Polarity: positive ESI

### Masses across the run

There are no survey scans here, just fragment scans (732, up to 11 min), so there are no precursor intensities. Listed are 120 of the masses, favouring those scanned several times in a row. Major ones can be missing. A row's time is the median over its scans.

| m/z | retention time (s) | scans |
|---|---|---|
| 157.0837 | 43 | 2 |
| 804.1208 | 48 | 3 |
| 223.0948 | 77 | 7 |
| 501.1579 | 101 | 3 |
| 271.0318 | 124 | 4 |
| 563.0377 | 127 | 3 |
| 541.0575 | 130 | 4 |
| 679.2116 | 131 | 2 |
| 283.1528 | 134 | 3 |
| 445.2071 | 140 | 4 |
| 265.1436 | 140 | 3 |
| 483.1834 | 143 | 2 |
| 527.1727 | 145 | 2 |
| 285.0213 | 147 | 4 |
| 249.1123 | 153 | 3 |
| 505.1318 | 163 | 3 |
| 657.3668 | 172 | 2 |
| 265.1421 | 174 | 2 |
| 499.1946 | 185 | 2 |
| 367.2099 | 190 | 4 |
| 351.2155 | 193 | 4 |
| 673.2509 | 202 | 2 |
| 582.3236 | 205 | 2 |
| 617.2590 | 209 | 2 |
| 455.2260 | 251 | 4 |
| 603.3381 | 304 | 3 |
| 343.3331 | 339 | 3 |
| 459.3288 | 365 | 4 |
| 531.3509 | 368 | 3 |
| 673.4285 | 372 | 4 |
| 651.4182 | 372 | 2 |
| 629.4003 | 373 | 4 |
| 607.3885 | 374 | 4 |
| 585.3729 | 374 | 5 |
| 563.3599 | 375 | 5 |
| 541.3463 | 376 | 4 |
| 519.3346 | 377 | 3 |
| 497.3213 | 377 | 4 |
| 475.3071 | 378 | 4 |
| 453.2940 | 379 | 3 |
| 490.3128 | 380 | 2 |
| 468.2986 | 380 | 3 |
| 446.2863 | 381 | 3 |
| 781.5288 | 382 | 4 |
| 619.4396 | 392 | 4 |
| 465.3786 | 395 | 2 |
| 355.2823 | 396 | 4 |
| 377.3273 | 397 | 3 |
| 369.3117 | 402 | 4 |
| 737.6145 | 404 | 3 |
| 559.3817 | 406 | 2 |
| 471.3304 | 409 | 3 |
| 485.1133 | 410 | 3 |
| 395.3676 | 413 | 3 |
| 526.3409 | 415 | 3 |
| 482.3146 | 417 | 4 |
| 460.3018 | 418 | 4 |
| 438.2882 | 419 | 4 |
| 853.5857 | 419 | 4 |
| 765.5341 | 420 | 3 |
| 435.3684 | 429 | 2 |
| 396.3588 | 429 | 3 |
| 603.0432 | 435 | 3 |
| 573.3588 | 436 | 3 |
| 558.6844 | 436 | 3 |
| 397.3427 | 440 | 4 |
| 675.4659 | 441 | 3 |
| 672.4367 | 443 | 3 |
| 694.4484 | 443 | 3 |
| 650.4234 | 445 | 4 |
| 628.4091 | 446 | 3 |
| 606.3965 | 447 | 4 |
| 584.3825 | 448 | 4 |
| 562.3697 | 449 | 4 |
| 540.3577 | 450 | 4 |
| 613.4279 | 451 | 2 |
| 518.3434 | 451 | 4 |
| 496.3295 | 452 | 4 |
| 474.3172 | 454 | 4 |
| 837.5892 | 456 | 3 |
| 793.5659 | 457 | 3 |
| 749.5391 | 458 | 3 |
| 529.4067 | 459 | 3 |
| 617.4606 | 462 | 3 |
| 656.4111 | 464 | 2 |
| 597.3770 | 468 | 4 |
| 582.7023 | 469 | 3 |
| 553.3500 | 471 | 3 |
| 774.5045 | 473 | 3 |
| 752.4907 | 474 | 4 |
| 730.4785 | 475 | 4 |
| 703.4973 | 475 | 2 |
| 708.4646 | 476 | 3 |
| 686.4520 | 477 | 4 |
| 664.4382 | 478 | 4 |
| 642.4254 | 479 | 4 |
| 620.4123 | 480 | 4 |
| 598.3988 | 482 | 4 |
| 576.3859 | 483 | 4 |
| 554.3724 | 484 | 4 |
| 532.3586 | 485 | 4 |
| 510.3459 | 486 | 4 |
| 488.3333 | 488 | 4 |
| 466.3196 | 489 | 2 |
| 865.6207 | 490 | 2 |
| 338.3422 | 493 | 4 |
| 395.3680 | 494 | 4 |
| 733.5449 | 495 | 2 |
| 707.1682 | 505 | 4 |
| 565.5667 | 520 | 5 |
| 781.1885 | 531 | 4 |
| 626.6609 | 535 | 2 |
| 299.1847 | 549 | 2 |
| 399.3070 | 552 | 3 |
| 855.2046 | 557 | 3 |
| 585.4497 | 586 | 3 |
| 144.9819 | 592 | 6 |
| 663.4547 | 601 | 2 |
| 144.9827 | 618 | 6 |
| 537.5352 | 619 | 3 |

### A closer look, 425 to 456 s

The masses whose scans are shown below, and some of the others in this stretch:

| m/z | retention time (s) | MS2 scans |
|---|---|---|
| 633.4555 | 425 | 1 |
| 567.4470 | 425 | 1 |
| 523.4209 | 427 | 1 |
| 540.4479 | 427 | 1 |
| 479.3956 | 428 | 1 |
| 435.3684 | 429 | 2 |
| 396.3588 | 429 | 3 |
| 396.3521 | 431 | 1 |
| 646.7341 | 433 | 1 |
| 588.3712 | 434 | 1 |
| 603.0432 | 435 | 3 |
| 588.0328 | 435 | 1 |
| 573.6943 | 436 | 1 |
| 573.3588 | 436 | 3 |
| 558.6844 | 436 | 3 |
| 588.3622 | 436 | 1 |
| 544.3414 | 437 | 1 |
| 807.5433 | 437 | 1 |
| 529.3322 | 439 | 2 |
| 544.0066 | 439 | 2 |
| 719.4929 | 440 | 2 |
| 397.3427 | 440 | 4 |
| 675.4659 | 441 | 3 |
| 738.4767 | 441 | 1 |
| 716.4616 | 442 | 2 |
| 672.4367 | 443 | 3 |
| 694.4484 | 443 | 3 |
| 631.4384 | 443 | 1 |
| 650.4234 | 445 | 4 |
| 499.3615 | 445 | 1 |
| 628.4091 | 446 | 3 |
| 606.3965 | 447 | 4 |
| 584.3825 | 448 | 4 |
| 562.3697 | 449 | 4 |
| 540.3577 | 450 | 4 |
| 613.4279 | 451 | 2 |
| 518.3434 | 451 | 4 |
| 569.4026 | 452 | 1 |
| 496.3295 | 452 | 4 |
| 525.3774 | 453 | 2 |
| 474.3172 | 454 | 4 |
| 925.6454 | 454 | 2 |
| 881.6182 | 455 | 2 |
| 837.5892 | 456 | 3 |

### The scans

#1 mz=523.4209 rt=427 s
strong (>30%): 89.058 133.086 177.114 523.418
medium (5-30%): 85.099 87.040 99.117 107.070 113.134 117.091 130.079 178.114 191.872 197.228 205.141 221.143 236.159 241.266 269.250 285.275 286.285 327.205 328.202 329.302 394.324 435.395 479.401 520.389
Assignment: Best ion formula, uncertain: C28H59O8+. A better scan would help confirm this.

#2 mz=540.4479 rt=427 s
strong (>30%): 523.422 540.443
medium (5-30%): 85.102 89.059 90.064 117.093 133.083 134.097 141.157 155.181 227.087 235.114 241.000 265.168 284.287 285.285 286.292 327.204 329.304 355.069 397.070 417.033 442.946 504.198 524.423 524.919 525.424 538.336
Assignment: Best ion formula, uncertain: C28H62NO8+. A better scan would help confirm this.

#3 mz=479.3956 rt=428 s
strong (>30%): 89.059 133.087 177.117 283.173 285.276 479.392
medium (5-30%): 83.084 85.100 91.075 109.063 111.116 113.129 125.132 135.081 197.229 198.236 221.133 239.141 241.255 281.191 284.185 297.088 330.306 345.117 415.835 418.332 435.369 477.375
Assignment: Best ion formula, uncertain: C26H55O7+. A better scan would help confirm this.

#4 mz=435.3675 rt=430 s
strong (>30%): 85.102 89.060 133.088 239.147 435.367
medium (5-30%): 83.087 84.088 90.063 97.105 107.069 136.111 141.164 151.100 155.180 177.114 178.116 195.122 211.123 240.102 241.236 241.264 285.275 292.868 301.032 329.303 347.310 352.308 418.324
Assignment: The ion is C24H51O6+. A better scan would help confirm this.

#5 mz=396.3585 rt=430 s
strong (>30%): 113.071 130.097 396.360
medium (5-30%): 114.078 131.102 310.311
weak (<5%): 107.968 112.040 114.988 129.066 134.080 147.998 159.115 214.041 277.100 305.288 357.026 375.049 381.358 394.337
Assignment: C23H46N3O2+; most likely C23H45N3O2 as [M+H]+. No structure assigned. Confidence 0.89.
Annotated peaks:
113.071: C5H9N2O+
130.097: C5H12N3O+
310.311: C20H40NO+ (loss of C3H6N2O)
396.360: precursor
Structure candidates for C23H45N3O2 [M+H]+, most likely first:
CCCCCCCCCCCCCCCCCC(=O)NCCN1CCNC1=O (in silico): 0.20
none of these: 0.80

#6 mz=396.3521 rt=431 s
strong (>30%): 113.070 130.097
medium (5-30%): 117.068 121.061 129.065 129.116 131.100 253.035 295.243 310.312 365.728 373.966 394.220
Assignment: Small ions: 130.097 C5H12N3O+, 129.065 C5H9N2O2+, 113.070 C5H9N2O+.

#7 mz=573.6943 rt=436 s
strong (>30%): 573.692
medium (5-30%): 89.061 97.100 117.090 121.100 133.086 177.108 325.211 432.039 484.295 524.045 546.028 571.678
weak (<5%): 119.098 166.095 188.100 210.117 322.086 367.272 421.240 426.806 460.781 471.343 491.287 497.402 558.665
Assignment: Small ions: 133.086 C6H13O3+, 121.100 C9H13+. Often a marker: 133.086 (polyethylene glycol unit); isomers are possible.

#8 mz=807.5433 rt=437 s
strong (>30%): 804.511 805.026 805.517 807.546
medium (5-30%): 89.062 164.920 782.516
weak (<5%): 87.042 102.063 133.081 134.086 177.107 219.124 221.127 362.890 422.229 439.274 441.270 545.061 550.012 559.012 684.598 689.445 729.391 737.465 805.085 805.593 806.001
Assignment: Best ion formula, uncertain: C40H80NaO14+. Another ion of the same compound would help confirm this. Much of the strong signal is not assigned to this ion.

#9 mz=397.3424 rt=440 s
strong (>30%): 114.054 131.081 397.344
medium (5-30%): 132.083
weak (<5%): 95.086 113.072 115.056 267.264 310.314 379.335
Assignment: C23H45N2O3+; most likely C23H44N2O3 as [M+H]+. No structure assigned. Confidence 0.79.
Annotated peaks:
114.054: C5H8NO2+
131.081: C5H11N2O2+
397.344: precursor
Structure candidates for C23H44N2O3 [M+H]+, most likely first:
CCCCCCCCCCCCCCCCCC(=O)NCCN1CCOC1=O (in silico): 0.16
none of these: 0.84

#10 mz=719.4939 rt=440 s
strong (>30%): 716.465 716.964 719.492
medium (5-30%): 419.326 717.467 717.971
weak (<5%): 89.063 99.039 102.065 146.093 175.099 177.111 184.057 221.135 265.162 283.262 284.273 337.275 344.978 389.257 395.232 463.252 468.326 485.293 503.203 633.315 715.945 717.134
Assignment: Best ion formula, uncertain: C36H72NaO12+.

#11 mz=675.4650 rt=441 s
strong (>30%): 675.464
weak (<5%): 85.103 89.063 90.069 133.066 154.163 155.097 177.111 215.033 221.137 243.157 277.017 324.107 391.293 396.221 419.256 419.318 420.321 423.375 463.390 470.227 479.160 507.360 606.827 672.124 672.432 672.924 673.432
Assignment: Best ion formula, uncertain: C34H68NaO11+. A better scan would help confirm this.

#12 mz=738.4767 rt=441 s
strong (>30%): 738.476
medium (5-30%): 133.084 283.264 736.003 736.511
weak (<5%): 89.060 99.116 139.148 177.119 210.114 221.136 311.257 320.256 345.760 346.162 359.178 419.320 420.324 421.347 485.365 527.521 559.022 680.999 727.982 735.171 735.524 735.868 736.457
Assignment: Small ions: 139.148 C10H19+, 99.116 C7H15+, 89.060 C4H9O2+. Often a marker: 89.060 (polyethylene glycol unit); isomers are possible.

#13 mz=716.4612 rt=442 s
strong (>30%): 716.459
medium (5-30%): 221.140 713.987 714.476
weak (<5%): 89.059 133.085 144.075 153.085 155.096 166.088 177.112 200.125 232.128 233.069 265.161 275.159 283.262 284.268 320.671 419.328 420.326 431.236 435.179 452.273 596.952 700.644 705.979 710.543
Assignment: Best ion formula, uncertain: C34H70NO12S+. A better scan would help confirm this.

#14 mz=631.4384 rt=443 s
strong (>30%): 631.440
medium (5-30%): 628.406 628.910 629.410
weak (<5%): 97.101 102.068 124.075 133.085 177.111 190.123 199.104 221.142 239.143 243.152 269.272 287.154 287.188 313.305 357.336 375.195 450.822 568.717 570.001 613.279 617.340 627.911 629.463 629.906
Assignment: Best ion formula, uncertain: C32H64NaO10+.

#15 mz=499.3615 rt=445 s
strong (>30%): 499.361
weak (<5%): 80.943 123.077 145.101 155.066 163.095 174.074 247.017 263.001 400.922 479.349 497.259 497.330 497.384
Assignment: The ion is C26H52NaO7+. Another ion of the same compound would help confirm this.

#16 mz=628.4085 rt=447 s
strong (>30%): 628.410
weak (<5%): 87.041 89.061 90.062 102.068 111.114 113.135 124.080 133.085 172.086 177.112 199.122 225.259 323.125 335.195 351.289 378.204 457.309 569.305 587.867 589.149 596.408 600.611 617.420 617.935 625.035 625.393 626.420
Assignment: Best ion formula, uncertain: C30H62NO10S+. A better scan would help confirm this.

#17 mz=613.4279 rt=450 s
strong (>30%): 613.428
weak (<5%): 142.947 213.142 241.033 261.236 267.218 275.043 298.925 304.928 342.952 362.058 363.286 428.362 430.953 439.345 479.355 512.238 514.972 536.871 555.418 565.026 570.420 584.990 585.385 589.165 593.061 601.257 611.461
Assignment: Best ion formula, uncertain: C32H62NaO9+. A better scan would help confirm this.

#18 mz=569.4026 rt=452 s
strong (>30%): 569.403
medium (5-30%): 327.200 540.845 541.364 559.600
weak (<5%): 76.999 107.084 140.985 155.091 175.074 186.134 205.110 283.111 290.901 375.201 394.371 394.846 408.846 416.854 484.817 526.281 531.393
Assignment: Best ion formula, uncertain: C30H58NaO8+. A better scan would help confirm this.

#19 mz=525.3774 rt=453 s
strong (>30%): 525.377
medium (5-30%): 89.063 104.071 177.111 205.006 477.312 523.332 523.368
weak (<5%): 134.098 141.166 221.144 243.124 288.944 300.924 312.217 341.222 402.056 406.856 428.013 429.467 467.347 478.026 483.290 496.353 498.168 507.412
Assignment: Best ion formula, uncertain: C28H54NaO7+. A better scan would help confirm this.

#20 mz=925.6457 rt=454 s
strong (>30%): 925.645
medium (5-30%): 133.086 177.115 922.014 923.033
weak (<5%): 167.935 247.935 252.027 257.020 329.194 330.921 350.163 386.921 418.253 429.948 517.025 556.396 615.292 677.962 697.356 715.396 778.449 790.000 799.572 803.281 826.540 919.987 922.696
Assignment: Best ion formula, uncertain: C46H94NaO16+. Another ion of the same compound would help confirm this.

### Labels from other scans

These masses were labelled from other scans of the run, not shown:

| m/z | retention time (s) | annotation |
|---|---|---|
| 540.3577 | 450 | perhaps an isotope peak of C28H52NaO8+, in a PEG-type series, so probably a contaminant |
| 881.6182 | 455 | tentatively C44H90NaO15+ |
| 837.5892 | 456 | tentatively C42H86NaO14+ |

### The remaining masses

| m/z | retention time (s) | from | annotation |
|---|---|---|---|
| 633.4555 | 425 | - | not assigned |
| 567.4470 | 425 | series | probably an ethoxylated polymer, one of a series with steps of C2H4O |
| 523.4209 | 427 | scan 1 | tentatively C28H59O8+, in a PEG-type series, so probably a contaminant |
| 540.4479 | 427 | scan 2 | tentatively C28H62NO8+ |
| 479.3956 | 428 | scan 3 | tentatively C26H55O7+, in a PEG-type series, so probably a contaminant |
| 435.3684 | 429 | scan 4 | probably C24H51O6+, in a PEG-type series, so probably a contaminant |
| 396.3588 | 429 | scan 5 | probably C23H45N3O2 [M+H]+ |
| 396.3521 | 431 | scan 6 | not assigned |
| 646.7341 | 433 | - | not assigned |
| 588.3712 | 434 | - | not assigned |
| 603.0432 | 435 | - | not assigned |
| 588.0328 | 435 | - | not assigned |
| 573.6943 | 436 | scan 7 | not assigned |
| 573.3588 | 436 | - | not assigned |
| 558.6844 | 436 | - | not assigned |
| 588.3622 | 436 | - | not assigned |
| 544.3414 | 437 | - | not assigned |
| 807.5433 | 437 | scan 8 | tentatively C40H80NaO14+ (the spectrum may be mixed) |
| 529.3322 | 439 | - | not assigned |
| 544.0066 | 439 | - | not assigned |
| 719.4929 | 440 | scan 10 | tentatively C36H72NaO12+ |
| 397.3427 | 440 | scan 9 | probably C23H44N2O3 [M+H]+ |
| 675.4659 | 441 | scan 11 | tentatively C34H68NaO11+ |
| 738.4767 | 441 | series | probably an ethoxylated polymer, one of a series with steps of C2H4O |
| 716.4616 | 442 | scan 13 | tentatively C34H70NO12S+, in a PEG-type series, so probably a contaminant |
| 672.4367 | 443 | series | probably an ethoxylated polymer, one of a series with steps of C2H4O |
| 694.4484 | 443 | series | probably an ethoxylated polymer, one of a series with steps of C2H4O |
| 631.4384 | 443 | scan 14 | tentatively C32H64NaO10+ |
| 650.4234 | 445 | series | probably an ethoxylated polymer, one of a series with steps of C2H4O |
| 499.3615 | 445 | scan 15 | probably C26H52NaO7+ |
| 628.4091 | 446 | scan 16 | tentatively C30H62NO10S+, in a PEG-type series, so probably a contaminant |
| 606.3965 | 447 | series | probably an ethoxylated polymer, one of a series with steps of C2H4O |
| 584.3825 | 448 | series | probably an ethoxylated polymer, one of a series with steps of C2H4O |
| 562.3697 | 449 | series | probably an ethoxylated polymer, one of a series with steps of C2H4O |
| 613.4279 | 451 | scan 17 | tentatively C32H62NaO9+ |
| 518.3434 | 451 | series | probably an ethoxylated polymer, one of a series with steps of C2H4O |
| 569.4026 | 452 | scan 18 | tentatively C30H58NaO8+ |
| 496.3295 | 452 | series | probably an ethoxylated polymer, one of a series with steps of C2H4O |
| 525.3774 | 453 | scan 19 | tentatively C28H54NaO7+ |
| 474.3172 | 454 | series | probably an ethoxylated polymer, one of a series with steps of C2H4O |
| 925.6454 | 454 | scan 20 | tentatively C46H94NaO16+ |